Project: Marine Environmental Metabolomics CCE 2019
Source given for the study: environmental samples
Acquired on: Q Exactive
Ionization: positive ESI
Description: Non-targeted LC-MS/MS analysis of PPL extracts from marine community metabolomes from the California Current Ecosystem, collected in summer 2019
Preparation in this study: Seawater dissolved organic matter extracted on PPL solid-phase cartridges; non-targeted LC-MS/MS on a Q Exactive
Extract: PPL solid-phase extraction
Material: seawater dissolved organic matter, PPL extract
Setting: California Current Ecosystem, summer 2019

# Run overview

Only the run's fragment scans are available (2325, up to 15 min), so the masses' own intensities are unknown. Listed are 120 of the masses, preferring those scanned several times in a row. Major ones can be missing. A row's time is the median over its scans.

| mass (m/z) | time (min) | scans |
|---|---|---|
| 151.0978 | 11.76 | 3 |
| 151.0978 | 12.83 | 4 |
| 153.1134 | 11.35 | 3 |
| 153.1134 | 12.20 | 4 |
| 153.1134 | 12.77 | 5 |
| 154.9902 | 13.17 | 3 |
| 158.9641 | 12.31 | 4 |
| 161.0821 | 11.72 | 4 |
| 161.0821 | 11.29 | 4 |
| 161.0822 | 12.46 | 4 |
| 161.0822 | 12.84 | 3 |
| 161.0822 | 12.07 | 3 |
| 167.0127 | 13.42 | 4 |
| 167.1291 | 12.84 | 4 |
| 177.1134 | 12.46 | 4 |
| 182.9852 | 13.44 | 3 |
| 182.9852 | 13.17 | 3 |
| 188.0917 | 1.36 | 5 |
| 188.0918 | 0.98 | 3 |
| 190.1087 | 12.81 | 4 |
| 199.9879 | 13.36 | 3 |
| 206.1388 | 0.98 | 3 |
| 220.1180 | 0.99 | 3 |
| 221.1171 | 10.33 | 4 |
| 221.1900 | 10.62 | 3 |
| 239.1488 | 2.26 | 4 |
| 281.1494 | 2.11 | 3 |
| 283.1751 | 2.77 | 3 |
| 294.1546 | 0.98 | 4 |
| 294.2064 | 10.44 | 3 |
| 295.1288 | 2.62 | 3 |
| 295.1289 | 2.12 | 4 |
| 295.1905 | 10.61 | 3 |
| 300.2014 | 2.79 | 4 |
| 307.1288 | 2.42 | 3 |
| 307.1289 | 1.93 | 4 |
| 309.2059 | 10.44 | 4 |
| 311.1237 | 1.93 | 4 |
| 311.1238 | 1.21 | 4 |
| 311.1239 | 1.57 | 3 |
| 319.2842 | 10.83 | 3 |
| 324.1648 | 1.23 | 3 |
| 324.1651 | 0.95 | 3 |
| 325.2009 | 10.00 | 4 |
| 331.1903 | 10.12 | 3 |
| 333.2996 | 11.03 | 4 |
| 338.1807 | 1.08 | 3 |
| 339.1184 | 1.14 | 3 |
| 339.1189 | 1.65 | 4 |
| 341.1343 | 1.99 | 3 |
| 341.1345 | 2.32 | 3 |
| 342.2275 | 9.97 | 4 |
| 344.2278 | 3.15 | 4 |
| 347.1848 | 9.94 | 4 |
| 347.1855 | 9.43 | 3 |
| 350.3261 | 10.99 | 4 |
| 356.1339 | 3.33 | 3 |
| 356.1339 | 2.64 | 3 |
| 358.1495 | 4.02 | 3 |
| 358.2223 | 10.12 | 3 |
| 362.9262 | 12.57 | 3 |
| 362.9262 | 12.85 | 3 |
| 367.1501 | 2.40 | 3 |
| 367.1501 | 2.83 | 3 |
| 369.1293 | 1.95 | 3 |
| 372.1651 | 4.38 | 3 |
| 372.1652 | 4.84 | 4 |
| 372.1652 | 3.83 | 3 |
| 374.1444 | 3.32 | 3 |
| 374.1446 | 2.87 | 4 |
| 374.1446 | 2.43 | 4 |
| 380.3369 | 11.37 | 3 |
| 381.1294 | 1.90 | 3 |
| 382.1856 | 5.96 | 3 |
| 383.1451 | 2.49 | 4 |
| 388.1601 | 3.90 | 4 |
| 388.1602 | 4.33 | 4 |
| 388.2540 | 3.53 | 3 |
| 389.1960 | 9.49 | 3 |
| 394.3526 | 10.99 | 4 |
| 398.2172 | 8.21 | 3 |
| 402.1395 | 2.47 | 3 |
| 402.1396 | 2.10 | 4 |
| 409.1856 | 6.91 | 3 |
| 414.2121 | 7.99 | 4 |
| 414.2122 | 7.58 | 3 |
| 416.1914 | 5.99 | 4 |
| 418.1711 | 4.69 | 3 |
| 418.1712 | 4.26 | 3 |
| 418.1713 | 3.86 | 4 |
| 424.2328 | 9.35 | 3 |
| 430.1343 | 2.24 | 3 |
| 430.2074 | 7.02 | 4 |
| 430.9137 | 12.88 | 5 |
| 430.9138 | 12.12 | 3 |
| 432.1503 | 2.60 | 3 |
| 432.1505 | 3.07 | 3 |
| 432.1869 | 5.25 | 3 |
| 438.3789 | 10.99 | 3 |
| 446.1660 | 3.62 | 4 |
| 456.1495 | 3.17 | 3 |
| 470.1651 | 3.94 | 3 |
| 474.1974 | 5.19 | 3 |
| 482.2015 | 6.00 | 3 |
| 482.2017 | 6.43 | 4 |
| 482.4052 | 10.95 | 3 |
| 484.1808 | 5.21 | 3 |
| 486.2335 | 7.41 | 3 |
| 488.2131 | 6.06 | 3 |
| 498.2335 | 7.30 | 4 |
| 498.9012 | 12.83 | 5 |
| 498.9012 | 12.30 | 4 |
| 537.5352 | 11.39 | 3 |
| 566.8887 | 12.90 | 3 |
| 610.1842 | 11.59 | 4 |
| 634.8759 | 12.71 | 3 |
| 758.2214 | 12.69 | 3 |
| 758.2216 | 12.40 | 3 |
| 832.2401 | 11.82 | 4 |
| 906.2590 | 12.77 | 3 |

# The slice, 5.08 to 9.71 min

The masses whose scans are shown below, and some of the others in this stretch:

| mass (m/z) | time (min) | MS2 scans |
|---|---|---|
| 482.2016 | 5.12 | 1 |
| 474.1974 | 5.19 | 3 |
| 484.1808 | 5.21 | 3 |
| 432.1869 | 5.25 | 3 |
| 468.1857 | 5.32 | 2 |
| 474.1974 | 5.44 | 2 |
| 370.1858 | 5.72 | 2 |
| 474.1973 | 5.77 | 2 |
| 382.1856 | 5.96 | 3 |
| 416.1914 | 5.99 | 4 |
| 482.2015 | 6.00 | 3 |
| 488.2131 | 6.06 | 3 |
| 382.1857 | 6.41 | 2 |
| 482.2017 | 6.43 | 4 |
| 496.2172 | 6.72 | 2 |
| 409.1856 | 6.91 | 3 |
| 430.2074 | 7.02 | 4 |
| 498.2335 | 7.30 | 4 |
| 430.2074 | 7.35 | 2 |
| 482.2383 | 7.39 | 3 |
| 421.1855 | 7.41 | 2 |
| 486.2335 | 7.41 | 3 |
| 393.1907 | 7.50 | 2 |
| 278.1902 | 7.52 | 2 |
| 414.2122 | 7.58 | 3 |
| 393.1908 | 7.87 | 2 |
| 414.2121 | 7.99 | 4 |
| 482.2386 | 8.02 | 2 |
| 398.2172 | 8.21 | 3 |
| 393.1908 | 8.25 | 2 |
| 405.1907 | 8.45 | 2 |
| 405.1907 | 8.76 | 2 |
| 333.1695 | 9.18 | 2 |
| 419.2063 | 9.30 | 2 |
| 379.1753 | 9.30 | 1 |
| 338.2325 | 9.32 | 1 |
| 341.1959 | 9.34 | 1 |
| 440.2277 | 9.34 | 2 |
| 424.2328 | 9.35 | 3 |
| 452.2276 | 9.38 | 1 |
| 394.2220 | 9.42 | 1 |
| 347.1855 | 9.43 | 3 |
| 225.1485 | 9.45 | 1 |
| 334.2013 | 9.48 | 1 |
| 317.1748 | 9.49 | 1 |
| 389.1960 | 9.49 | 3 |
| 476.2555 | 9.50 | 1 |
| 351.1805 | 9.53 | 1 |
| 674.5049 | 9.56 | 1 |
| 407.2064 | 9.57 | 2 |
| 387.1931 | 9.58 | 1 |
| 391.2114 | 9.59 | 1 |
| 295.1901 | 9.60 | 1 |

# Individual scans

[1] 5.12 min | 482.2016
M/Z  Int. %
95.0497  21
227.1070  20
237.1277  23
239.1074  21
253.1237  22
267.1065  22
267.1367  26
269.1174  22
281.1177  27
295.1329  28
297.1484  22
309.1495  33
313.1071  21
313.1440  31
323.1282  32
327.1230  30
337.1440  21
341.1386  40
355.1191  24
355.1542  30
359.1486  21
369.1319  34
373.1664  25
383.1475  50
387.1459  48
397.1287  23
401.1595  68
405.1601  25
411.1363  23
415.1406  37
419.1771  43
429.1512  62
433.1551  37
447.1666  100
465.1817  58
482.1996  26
C23H32NO10+; most likely C23H28O10 as [M+NH4]+. No structure assigned. (p = 0.91).
Peak assignments: 482.1996 C23H32NO10+ precursor; 447.1666 C23H27O9+; 415.1406 C22H23O8+; 397.1287 C22H21O7+; 387.1459 C21H23O7+; 373.1664 C21H25O6+; 355.1542 C21H23O5+; 355.1191 C20H19O6+; 341.1386 C20H21O5+; 337.1440 C21H21O4+; 323.1282 C20H19O4+; 313.1440 C19H21O4+; 309.1495 C20H21O3+; 269.1174 C17H17O3+; 253.1237 C17H17O2+; 239.1074 C16H15O2+; 237.1277 C17H17O+; 227.1070 C15H15O2+; 95.0497 C6H7O+

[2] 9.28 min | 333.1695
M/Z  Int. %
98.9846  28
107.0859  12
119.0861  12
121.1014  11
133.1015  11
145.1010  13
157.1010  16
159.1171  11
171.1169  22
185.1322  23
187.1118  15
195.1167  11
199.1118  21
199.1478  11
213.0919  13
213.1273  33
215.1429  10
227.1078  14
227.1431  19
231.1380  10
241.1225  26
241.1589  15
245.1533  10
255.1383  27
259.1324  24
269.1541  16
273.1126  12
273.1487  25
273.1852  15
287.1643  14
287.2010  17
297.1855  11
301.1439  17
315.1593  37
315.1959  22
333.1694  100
The ion is C19H25O5+. A better scan would help confirm this. (p = 0.97).
Peak assignments: 333.1694 C19H25O5+ precursor; 315.1593 C19H23O4+; 301.1439 C18H21O4+; 287.1643 C18H23O3+; 273.1487 C17H21O3+; 273.1126 C16H17O4+; 269.1541 C18H21O2+; 255.1383 C17H19O2+; 241.1589 C17H21O+; 241.1225 C16H17O2+; 231.1380 C15H19O2+; 227.1431 C16H19O+; 227.1078 C15H15O2+; 215.1429 C15H19O+; 213.1273 C15H17O+; 213.0919 C14H13O2+; 199.1118 C14H15O+; 195.1167 C15H15+; 187.1118 C13H15O+; 185.1322 C14H17+; 171.1169 C13H15+; 159.1171 C12H15+; 157.1010 C12H13+; 145.1010 C11H13+; 133.1015 C10H13+; 121.1014 C9H13+; 119.0861 C9H11+; 107.0859 C8H11+

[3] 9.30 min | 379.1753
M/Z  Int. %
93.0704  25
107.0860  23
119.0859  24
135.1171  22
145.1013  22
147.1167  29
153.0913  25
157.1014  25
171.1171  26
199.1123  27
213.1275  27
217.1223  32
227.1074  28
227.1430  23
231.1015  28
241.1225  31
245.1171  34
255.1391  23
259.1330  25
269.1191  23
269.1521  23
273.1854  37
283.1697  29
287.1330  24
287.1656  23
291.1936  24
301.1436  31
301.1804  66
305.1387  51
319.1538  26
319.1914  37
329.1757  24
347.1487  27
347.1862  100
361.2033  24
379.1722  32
C20H27O7+; most likely C20H26O7 as [M+H]+. No structure assigned. (p = 0.89).
Peak assignments: 379.1722 C20H27O7+ precursor; 305.1387 C17H21O5+; 301.1804 C19H25O3+; 301.1436 C18H21O4+; 287.1656 C18H23O3+; 283.1697 C19H23O2+; 273.1854 C18H25O2+; 269.1191 C17H17O3+; 259.1330 C16H19O3+; 255.1391 C17H19O2+; 241.1225 C16H17O2+; 231.1015 C14H15O3+; 227.1430 C16H19O+; 227.1074 C15H15O2+; 217.1223 C14H17O2+; 213.1275 C15H17O+; 199.1123 C14H15O+; 171.1171 C13H15+; 157.1014 C12H13+; 153.0913 C9H13O2+; 147.1167 C11H15+; 145.1013 C11H13+; 135.1171 C10H15+; 119.0859 C9H11+; 107.0860 C8H11+; 93.0704 C7H9+
Ranked candidates for C20H26O7 [M+H]+: COC(=O)CC1OC(=O)C=C2C3(C)CCCC(C)(C(C)=O)C3C(O)C3OC213, p=18%; not listed, p=82%

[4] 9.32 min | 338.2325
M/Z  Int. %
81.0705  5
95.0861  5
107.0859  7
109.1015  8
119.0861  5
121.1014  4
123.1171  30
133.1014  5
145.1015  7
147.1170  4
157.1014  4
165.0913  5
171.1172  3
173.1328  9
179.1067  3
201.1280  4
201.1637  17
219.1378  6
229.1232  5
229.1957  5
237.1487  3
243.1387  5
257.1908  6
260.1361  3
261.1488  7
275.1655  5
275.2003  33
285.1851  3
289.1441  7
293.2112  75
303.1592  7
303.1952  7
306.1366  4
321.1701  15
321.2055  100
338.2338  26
C19H32NO4+; most likely C19H28O4 as [M+NH4]+. No structure assigned.

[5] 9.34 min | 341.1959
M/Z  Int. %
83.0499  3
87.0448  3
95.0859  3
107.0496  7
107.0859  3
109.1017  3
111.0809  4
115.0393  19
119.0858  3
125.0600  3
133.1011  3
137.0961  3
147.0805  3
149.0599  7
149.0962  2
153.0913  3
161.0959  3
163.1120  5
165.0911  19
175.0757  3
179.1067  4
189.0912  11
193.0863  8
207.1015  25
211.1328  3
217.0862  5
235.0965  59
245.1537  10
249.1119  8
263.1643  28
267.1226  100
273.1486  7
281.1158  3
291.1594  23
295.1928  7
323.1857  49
C18H29O6+; most likely C18H28O6 as [M+H]+. No structure assigned. (p = 0.94).
Peak assignments: 323.1857 C18H27O5+; 291.1594 C17H23O4+; 273.1486 C17H21O3+; 263.1643 C16H23O3+; 245.1537 C16H21O2+; 207.1015 C12H15O3+; 193.0863 C11H13O3+; 165.0911 C10H13O2+; 163.1120 C11H15O+; 149.0599 C9H9O2+; 115.0393 C5H7O3+; 111.0809 C7H11O+; 107.0496 C7H7O+

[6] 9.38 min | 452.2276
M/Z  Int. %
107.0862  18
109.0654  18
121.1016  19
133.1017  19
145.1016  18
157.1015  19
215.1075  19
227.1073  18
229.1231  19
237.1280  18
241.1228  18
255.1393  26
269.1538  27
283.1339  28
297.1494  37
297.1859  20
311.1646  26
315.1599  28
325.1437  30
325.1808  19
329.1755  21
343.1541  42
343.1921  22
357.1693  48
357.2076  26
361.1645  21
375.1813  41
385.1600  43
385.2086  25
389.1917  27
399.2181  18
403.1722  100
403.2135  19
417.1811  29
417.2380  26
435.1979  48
C23H34NO8+; most likely C23H30O8 as [M+NH4]+. No structure assigned. (p = 0.93).
Peak assignments: 375.1813 C21H27O6+; 357.2076 C22H29O4+; 343.1921 C21H27O4+; 329.1755 C20H25O4+; 325.1808 C21H25O3+; 325.1437 C20H21O4+; 315.1599 C19H23O4+; 311.1646 C20H23O3+; 297.1859 C20H25O2+; 269.1538 C18H21O2+; 255.1393 C17H19O2+; 241.1228 C16H17O2+; 237.1280 C17H17O+; 229.1231 C15H17O2+; 227.1073 C15H15O2+; 215.1075 C14H15O2+; 157.1015 C12H13+; 145.1016 C11H13+; 133.1017 C10H13+; 121.1016 C9H13+; 109.0654 C7H9O+; 107.0862 C8H11+

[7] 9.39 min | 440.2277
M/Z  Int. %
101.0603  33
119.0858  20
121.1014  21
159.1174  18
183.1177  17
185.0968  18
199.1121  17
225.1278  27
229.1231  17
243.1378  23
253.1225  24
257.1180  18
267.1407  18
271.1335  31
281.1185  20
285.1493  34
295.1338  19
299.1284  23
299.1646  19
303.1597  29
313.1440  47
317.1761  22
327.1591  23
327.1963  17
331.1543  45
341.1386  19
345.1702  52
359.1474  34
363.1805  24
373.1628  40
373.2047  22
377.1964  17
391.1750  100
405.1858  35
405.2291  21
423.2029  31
C22H34NO8+; most likely C22H30O8 as [M+NH4]+. No structure assigned. (p = 0.97).
Peak assignments: 423.2029 C22H31O8+; 377.1964 C21H29O6+; 363.1805 C20H27O6+; 345.1702 C20H25O5+; 341.1386 C20H21O5+; 331.1543 C19H23O5+; 327.1963 C21H27O3+; 317.1761 C19H25O4+; 313.1440 C19H21O4+; 303.1597 C18H23O4+; 299.1646 C19H23O3+; 295.1338 C19H19O3+; 229.1231 C15H17O2+; 225.1278 C16H17O+; 199.1121 C14H15O+; 185.0968 C13H13O+; 183.1177 C14H15+; 159.1174 C12H15+; 121.1014 C9H13+; 119.0858 C9H11+; 101.0603 C5H9O2+

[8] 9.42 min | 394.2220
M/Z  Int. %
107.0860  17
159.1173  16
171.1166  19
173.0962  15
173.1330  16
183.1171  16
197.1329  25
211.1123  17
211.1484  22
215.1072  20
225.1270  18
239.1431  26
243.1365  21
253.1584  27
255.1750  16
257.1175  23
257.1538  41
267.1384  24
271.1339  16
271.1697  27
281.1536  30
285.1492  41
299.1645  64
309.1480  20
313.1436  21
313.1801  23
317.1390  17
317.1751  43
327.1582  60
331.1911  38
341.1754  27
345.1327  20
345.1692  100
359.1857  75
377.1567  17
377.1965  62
C21H32NO6+; most likely C21H28O6 as [M+NH4]+. No structure assigned. (p = 0.99).
Peak assignments: 377.1965 C21H29O6+; 359.1857 C21H27O5+; 341.1754 C21H25O4+; 331.1911 C20H27O4+; 317.1751 C19H25O4+; 317.1390 C18H21O5+; 313.1801 C20H25O3+; 313.1436 C19H21O4+; 299.1645 C19H23O3+; 285.1492 C18H21O3+; 271.1697 C18H23O2+; 267.1384 C18H19O2+; 257.1538 C17H21O2+; 255.1750 C18H23O+; 215.1072 C14H15O2+; 211.1484 C16H19+; 211.1123 C15H15O+; 197.1329 C15H17+; 183.1171 C14H15+; 173.1330 C13H17+; 173.0962 C12H13O+; 171.1166 C13H15+; 159.1173 C12H15+; 107.0860 C8H11+

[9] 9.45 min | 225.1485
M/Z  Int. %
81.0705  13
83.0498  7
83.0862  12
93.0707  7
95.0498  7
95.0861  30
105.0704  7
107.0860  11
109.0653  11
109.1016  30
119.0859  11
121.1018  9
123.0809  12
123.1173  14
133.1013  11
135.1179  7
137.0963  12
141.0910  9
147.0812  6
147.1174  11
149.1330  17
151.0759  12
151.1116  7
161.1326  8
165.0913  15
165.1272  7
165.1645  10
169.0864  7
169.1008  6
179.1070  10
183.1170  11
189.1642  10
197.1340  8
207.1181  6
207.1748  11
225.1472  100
Mass differences fit C2H6O to 179.1070, C4H8 to 169.0864, C2H4O2 to 165.1272, CH2O2 + H2O to 161.1326. Tentative formulas, best first: C13H21O3+, score 0.74. Assuming C13H21O3+: assigned product ions: 179.1070 C11H15O2+, 169.0864 C9H13O3+, 165.1272 C11H17O+, 165.0913 C10H13O2+, 161.1326 C12H17+, 151.1116 C10H15O+, 151.0759 C9H11O2+, 149.1330 C11H17+, 147.1174 C11H15+, 147.0812 C10H11O+, 141.0910 C8H13O2+, 137.0963 C9H13O+, 135.1179 C10H15+, 133.1013 C10H13+, 123.1173 C9H15+, 123.0809 C8H11O+, 121.1018 C9H13+, 119.0859 C9H11+, 109.1016 C8H13+, 109.0653 C7H9O+, 107.0860 C8H11+, 105.0704 C8H9+, 95.0861 C7H11+, 95.0498 C6H7O+, 93.0707 C7H9+, 83.0862 C6H11+, 83.0498 C5H7O+, 81.0705 C6H9+. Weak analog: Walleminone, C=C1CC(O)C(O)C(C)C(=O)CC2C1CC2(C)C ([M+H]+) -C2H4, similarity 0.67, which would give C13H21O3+.

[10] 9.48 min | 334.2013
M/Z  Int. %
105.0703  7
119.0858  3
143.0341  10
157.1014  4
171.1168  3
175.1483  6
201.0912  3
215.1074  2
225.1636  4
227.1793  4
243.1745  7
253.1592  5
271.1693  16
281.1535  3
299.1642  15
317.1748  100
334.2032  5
C19H28NO4+; most likely C19H24O4 as [M+NH4]+. No structure assigned.

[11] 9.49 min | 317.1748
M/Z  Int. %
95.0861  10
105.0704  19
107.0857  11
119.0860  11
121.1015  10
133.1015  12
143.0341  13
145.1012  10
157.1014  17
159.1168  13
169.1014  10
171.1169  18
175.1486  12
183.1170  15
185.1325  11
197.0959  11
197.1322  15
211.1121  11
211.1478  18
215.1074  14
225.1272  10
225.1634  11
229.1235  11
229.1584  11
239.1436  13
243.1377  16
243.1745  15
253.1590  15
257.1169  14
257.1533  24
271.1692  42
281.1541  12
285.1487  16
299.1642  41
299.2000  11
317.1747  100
Appears at about the same time as scan 10, and together they fit one molecule, C19H24O4, as [M+NH4]+ there and [M+H]+ here. So this ion is probably C19H25O4+.
Peak assignments: 317.1747 C19H25O4+ precursor; 285.1487 C18H21O3+; 281.1541 C19H21O2+; 253.1590 C18H21O+; 243.1745 C17H23O+; 239.1436 C17H19O+; 229.1235 C15H17O2+; 225.1272 C16H17O+; 215.1074 C14H15O2+; 211.1121 C15H15O+; 197.1322 C15H17+; 197.0959 C14H13O+; 185.1325 C14H17+; 183.1170 C14H15+; 175.1486 C13H19+; 171.1169 C13H15+; 169.1014 C13H13+; 159.1168 C12H15+; 157.1014 C12H13+; 145.1012 C11H13+; 143.0341 C6H7O4+; 133.1015 C10H13+; 121.1015 C9H13+; 119.0860 C9H11+; 107.0857 C8H11+; 105.0704 C8H9+; 95.0861 C7H11+

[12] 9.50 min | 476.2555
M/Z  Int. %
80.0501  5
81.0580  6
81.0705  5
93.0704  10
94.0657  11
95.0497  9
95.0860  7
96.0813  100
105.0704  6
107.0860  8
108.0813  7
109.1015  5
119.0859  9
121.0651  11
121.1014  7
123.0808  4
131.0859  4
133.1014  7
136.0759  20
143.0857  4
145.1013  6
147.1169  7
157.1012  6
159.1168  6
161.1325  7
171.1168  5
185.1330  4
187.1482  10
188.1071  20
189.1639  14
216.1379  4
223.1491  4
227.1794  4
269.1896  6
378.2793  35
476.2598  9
Mass differences fit H3PO4 to 378.2793. Low-mass fragments fit 147.1169 C11H15+, 145.1013 C11H13+, 136.0759 C8H10NO+, 133.1014 C10H13+, 121.1014 C9H13+, 121.0651 C8H9O+, 119.0859 C9H11+, 109.1015 C8H13+, 108.0813 C7H10N+, 107.0860 C8H11+, 105.0704 C8H9+, 96.0813 C6H10N+, 95.0860 C7H11+, 95.0497 C6H7O+, 94.0657 C6H8N+, 93.0704 C7H9+, 81.0705 C6H9+.

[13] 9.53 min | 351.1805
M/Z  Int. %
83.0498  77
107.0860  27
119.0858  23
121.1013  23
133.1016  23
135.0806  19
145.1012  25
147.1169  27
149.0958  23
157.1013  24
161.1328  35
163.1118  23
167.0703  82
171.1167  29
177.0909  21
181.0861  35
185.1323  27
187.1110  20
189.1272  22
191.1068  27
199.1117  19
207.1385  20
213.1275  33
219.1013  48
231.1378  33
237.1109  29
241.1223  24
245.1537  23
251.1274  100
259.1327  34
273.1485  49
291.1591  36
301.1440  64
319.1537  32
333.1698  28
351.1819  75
The ion is C19H27O6+. (p = 0.97).
Peak assignments: 351.1819 C19H27O6+ precursor; 333.1698 C19H25O5+; 301.1440 C18H21O4+; 245.1537 C16H21O2+; 241.1223 C16H17O2+; 213.1275 C15H17O+; 207.1385 C13H19O2+; 199.1117 C14H15O+; 191.1068 C12H15O2+; 189.1272 C13H17O+; 185.1323 C14H17+; 181.0861 C10H13O3+; 177.0909 C11H13O2+; 171.1167 C13H15+; 167.0703 C9H11O3+; 163.1118 C11H15O+; 161.1328 C12H17+; 157.1013 C12H13+; 149.0958 C10H13O+; 147.1169 C11H15+; 145.1012 C11H13+; 135.0806 C9H11O+; 133.1016 C10H13+; 121.1013 C9H13+; 119.0858 C9H11+; 107.0860 C8H11+; 83.0498 C5H7O+

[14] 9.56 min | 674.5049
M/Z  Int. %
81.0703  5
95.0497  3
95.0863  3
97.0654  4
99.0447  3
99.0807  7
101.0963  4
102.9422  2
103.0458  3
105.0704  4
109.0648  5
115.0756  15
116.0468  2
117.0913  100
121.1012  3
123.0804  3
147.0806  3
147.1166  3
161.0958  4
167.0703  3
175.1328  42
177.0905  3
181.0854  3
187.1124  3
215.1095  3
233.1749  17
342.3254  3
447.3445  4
Tentatively PPG (11), CC(O)COC(C)COC(C)COC(C)COC(C)COC(C)COC(C)COC(C)COC(C)COC(C)COC(C)CO (C33H68O12, [M+NH4]+). (p = 0.69). Class: Organooxygen compounds.
Peak assignments: 233.1749 C12H25O4+; 175.1328 C9H19O3+; 117.0913 C6H13O2+; 115.0756 C6H11O2+; 109.0648 C7H9O+; 99.0807 C6H11O+; 97.0654 C6H9O+; 81.0703 C6H9+
Ranked candidates for C33H68O12 [M+NH4]+: PPG (11), CC(O)COC(C)COC(C)COC(C)COC(C)COC(C)COC(C)COC(C)COC(C)COC(C)COC(C)CO, p=69%; not listed, p=31%

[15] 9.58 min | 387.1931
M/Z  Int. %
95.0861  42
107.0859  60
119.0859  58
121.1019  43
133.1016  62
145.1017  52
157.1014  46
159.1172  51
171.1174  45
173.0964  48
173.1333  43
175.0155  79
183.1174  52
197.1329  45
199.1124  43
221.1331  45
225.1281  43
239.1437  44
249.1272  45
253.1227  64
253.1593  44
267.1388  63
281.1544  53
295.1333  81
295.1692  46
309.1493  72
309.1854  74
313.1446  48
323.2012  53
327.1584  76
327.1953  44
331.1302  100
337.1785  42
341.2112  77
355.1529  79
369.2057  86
Ion formula probably C21H32KO4+. A better scan would help confirm this.

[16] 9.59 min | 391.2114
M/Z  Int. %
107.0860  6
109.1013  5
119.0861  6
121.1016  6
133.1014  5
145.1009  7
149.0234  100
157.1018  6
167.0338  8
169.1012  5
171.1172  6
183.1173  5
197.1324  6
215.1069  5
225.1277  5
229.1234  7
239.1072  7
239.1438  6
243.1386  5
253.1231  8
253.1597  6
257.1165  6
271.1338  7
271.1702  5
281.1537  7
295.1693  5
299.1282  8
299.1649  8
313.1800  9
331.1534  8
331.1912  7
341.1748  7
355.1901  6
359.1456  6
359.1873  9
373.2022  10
C22H31O6+; most likely C22H30O6 as [M+H]+. No structure assigned. (p = 0.85).
Peak assignments: 373.2022 C22H29O5+; 359.1873 C21H27O5+; 331.1912 C20H27O4+; 313.1800 C20H25O3+; 299.1649 C19H23O3+; 271.1702 C18H23O2+; 271.1338 C17H19O3+; 253.1597 C18H21O+; 243.1386 C16H19O2+; 239.1438 C17H19O+; 229.1234 C15H17O2+; 225.1277 C16H17O+; 215.1069 C14H15O2+; 197.1324 C15H17+; 183.1173 C14H15+; 171.1172 C13H15+; 169.1012 C13H13+; 167.0338 C8H7O4+; 157.1018 C12H13+; 149.0234 C8H5O3+; 145.1009 C11H13+; 133.1014 C10H13+; 121.1016 C9H13+; 119.0861 C9H11+; 109.1013 C8H13+; 107.0860 C8H11+

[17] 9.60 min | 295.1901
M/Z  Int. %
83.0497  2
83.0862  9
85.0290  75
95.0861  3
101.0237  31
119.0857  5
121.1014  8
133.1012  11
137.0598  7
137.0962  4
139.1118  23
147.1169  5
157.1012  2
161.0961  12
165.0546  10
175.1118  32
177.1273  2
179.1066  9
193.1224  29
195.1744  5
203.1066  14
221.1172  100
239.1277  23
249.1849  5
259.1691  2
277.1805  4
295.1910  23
C17H27O4+; most likely C17H26O4 as [M+H]+. No structure assigned. (p = 0.87).
Peak assignments: 295.1910 C17H27O4+ precursor; 249.1849 C16H25O2+; 221.1172 C13H17O3+; 195.1744 C13H23O+; 193.1224 C12H17O2+; 179.1066 C11H15O2+; 175.1118 C12H15O+; 165.0546 C9H9O3+; 161.0961 C11H13O+; 147.1169 C11H15+; 139.1118 C9H15O+; 137.0962 C9H13O+; 137.0598 C8H9O2+; 133.1012 C10H13+; 121.1014 C9H13+; 119.0857 C9H11+; 101.0237 C4H5O3+; 85.0290 C4H5O2+; 83.0862 C6H11+

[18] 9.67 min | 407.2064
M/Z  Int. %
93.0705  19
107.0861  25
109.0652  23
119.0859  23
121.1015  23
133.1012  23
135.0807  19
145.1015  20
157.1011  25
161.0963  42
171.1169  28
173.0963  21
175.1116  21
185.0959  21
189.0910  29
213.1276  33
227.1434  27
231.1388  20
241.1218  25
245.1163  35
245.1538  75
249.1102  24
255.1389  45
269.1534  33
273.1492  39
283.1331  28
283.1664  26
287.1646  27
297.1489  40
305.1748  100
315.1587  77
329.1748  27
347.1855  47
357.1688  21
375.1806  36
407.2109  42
C22H31O7+; most likely C22H30O7 as [M+H]+. No structure assigned. (p = 0.83).
Peak assignments: 407.2109 C22H31O7+ precursor; 375.1806 C21H27O6+; 347.1855 C20H27O5+; 297.1489 C19H21O3+; 287.1646 C18H23O3+; 273.1492 C17H21O3+; 255.1389 C17H19O2+; 245.1538 C16H21O2+; 231.1388 C15H19O2+; 227.1434 C16H19O+; 213.1276 C15H17O+; 189.0910 C12H13O2+; 185.0959 C13H13O+; 175.1116 C12H15O+; 173.0963 C12H13O+; 171.1169 C13H15+; 161.0963 C11H13O+; 157.1011 C12H13+; 145.1015 C11H13+; 135.0807 C9H11O+; 133.1012 C10H13+; 121.1015 C9H13+; 119.0859 C9H11+; 109.0652 C7H9O+; 107.0861 C8H11+; 93.0705 C7H9+

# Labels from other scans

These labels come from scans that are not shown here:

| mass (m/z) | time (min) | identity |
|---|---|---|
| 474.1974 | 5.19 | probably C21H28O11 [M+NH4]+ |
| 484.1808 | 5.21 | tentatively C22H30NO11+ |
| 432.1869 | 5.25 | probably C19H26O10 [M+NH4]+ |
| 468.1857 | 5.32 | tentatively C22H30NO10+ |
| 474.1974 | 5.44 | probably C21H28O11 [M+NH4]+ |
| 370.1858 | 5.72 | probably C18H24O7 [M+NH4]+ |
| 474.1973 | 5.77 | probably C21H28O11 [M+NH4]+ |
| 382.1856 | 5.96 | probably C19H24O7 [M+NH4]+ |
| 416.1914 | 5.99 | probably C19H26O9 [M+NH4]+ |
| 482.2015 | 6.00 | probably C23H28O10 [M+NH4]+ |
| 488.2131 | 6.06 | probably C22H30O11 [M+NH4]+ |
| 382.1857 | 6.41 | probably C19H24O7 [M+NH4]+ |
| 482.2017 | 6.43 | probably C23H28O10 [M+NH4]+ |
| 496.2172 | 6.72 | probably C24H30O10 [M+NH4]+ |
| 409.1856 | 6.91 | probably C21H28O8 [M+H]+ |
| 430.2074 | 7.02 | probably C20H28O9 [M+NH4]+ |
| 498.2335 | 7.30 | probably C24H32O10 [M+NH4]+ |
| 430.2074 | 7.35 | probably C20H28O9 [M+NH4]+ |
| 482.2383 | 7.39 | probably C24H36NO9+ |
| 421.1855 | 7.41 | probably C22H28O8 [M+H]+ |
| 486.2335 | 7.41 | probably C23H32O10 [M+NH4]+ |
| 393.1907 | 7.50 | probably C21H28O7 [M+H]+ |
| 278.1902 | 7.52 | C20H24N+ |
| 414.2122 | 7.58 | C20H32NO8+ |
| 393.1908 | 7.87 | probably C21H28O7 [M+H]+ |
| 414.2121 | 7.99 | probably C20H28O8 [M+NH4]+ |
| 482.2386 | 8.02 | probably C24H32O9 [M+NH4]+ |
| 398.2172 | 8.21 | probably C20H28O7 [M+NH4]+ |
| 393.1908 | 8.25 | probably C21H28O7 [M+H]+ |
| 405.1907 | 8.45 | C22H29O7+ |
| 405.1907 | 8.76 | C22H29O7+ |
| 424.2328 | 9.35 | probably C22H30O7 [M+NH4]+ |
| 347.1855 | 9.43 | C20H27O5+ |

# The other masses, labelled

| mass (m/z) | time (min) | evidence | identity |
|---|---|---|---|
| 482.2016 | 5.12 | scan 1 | probably C23H28O10 [M+NH4]+ |
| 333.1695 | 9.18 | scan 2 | probably C19H25O5+ |
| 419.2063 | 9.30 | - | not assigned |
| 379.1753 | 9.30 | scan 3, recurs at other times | probably C20H26O7 [M+H]+ (perhaps background, or a peak's tail) |
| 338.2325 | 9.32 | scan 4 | probably C19H28O4 [M+NH4]+ |
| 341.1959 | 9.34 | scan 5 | probably C18H28O6 [M+H]+ |
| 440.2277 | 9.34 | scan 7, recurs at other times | probably C22H30O8 [M+NH4]+ (perhaps background, or a peak's tail) |
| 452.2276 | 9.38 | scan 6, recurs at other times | probably C23H30O8 [M+NH4]+ (perhaps background, or a peak's tail) |
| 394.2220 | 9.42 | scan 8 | probably C21H28O6 [M+NH4]+ |
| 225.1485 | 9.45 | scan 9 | not assigned |
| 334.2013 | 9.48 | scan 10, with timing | probably [M+NH4]+ of the molecule that gives 317.1748 (C19H24O4) |
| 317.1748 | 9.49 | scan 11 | probably C19H24O4 [M+H]+ |
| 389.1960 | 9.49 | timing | probably [M+H-H2O]+ of the molecule that gives 407.2064 (C22H30O7) |
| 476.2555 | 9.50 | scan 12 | not assigned |
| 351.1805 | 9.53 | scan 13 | C19H27O6+ |
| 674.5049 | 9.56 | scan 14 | tentatively PPG (11), C33H68O12 [M+NH4]+, usually a lab contaminant |
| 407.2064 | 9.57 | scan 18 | probably C22H30O7 [M+H]+ |
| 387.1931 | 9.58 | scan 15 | tentatively C21H32KO4+ |
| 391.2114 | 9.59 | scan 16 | probably C22H30O6 [M+H]+ |
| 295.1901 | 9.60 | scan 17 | probably C17H26O4 [M+H]+ |

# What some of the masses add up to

- At 9.49 min, 2 masses probably come from one molecule, C19H24O4: 317.1748 [M+H]+ and 334.2013 [M+NH4]+.
- At 9.57 min, 2 masses probably come from one molecule, C22H30O7: 407.2064 [M+H]+ and 389.1960 [M+H-H2O]+.